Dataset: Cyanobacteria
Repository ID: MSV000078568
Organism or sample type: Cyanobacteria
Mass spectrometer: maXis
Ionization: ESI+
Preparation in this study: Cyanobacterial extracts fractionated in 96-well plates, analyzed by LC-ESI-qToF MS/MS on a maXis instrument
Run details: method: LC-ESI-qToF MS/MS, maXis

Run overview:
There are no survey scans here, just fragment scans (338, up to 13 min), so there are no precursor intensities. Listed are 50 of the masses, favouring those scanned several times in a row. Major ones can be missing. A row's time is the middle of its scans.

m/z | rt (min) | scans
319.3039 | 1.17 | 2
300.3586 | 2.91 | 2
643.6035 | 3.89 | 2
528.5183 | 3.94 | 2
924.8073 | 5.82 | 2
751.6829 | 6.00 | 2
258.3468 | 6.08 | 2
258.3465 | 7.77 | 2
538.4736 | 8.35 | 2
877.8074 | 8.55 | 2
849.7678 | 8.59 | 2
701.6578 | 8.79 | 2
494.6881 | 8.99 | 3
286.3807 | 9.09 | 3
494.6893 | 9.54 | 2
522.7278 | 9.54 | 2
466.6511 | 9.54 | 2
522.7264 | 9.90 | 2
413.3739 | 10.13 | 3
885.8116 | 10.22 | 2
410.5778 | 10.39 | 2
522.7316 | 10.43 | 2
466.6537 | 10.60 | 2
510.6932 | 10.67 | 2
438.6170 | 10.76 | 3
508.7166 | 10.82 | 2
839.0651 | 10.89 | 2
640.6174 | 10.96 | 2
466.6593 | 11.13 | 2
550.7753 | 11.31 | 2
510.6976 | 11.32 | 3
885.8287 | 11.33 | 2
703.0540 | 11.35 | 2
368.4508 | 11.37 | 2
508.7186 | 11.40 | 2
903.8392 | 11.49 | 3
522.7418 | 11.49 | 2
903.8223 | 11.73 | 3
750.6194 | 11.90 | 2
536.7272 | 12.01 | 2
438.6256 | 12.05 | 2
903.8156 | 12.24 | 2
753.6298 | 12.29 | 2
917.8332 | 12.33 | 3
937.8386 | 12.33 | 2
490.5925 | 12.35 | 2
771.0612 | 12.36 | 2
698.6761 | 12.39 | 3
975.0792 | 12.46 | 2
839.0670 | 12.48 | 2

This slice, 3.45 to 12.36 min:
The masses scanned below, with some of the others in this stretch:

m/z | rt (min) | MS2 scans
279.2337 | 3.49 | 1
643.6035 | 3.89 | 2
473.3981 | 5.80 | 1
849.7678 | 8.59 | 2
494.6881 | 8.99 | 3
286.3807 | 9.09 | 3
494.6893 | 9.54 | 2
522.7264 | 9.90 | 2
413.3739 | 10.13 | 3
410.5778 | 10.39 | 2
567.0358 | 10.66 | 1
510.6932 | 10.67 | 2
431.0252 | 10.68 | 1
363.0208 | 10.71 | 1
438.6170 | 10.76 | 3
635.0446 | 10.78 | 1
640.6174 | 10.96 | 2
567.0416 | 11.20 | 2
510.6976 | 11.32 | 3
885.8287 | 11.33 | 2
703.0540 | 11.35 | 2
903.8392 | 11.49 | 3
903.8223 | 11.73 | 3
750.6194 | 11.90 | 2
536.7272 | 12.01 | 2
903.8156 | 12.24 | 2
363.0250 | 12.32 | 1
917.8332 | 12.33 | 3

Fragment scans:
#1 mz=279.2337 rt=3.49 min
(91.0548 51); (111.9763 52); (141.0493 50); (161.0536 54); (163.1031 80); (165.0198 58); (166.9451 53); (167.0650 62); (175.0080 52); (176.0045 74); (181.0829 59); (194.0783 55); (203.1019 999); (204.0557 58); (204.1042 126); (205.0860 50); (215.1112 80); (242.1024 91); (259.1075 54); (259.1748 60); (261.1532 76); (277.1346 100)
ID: Best ion formula, uncertain: C18H31O2+. This scan alone may not settle the call. Much of the strong signal is not assigned to this ion.

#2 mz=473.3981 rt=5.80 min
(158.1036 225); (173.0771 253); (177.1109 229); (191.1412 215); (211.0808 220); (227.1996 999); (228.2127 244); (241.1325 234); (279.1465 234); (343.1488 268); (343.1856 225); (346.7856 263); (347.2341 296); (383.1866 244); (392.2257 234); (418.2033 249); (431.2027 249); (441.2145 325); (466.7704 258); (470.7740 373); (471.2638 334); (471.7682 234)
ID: Best ion formula, uncertain: C31H53O3+.

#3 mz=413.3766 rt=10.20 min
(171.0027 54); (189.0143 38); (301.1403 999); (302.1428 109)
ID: Best ion formula, uncertain: C29H49O+. Another ion of the same compound would help confirm this.

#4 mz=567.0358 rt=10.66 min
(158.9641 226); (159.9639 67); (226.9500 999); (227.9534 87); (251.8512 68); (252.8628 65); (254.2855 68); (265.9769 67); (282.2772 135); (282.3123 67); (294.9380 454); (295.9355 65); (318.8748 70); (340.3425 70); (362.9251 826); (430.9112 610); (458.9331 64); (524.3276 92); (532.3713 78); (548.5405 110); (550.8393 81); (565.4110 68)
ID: Reads as inorganic or metal-containing ion.

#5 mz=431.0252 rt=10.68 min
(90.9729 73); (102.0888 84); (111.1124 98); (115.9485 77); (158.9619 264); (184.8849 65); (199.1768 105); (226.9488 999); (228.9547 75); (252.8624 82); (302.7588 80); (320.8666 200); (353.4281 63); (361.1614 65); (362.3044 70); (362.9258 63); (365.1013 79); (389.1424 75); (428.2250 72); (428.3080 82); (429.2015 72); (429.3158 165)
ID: Reads as inorganic or metal-containing ion.

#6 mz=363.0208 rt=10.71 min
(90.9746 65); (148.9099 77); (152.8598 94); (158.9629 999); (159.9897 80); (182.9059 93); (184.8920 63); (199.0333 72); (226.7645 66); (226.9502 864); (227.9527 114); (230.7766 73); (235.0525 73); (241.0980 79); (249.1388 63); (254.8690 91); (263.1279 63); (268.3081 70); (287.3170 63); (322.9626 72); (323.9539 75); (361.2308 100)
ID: Reads as inorganic or metal-containing ion.

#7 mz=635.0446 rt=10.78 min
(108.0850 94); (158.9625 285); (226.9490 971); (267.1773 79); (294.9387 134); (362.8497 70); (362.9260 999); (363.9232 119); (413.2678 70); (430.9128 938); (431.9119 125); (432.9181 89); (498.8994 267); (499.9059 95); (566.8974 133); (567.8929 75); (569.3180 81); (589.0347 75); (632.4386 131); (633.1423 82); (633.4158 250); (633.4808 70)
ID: Reads as inorganic or metal-containing ion.

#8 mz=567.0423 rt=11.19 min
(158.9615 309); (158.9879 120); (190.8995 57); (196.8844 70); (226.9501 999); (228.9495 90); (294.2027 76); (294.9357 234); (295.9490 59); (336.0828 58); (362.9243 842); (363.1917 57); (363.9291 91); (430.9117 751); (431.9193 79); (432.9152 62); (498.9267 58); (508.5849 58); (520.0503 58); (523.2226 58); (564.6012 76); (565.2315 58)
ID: Reads as inorganic or metal-containing ion. This scan alone may not settle the call.

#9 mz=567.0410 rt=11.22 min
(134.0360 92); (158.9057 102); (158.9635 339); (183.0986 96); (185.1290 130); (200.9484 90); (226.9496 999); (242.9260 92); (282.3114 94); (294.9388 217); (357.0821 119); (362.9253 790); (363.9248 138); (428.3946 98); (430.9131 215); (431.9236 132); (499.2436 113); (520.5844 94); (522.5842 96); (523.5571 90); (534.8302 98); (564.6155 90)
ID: Reads as inorganic or metal-containing ion. This scan alone may not settle the call.

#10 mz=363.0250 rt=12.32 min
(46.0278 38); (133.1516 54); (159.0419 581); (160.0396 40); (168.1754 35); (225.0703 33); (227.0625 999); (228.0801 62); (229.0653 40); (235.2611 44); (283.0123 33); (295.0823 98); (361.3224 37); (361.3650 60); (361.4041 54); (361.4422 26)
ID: Reads as inorganic or metal-containing ion. This scan alone may not settle the call.

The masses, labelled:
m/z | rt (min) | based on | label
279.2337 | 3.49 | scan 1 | tentatively C18H31O2+ (the spectrum may be mixed)
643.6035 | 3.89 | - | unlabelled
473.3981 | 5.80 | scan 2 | tentatively C31H53O3+
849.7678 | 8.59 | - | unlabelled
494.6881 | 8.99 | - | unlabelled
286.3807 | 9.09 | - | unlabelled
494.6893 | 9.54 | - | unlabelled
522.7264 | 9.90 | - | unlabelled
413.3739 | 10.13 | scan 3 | tentatively C29H49O+
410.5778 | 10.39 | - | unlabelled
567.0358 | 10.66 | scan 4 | probably an inorganic or metal-containing ion
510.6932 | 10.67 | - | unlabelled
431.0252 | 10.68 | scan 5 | probably an inorganic or metal-containing ion
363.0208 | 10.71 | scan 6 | probably an inorganic or metal-containing ion
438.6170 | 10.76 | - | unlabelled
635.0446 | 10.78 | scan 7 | probably an inorganic or metal-containing ion
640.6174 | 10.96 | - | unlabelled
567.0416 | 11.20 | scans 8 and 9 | probably an inorganic or metal-containing ion
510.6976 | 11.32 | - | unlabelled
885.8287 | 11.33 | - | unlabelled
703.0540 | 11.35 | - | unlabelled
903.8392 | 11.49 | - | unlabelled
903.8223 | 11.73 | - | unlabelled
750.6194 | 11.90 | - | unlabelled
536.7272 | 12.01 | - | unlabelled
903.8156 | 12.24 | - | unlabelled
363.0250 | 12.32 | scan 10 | probably an inorganic or metal-containing ion
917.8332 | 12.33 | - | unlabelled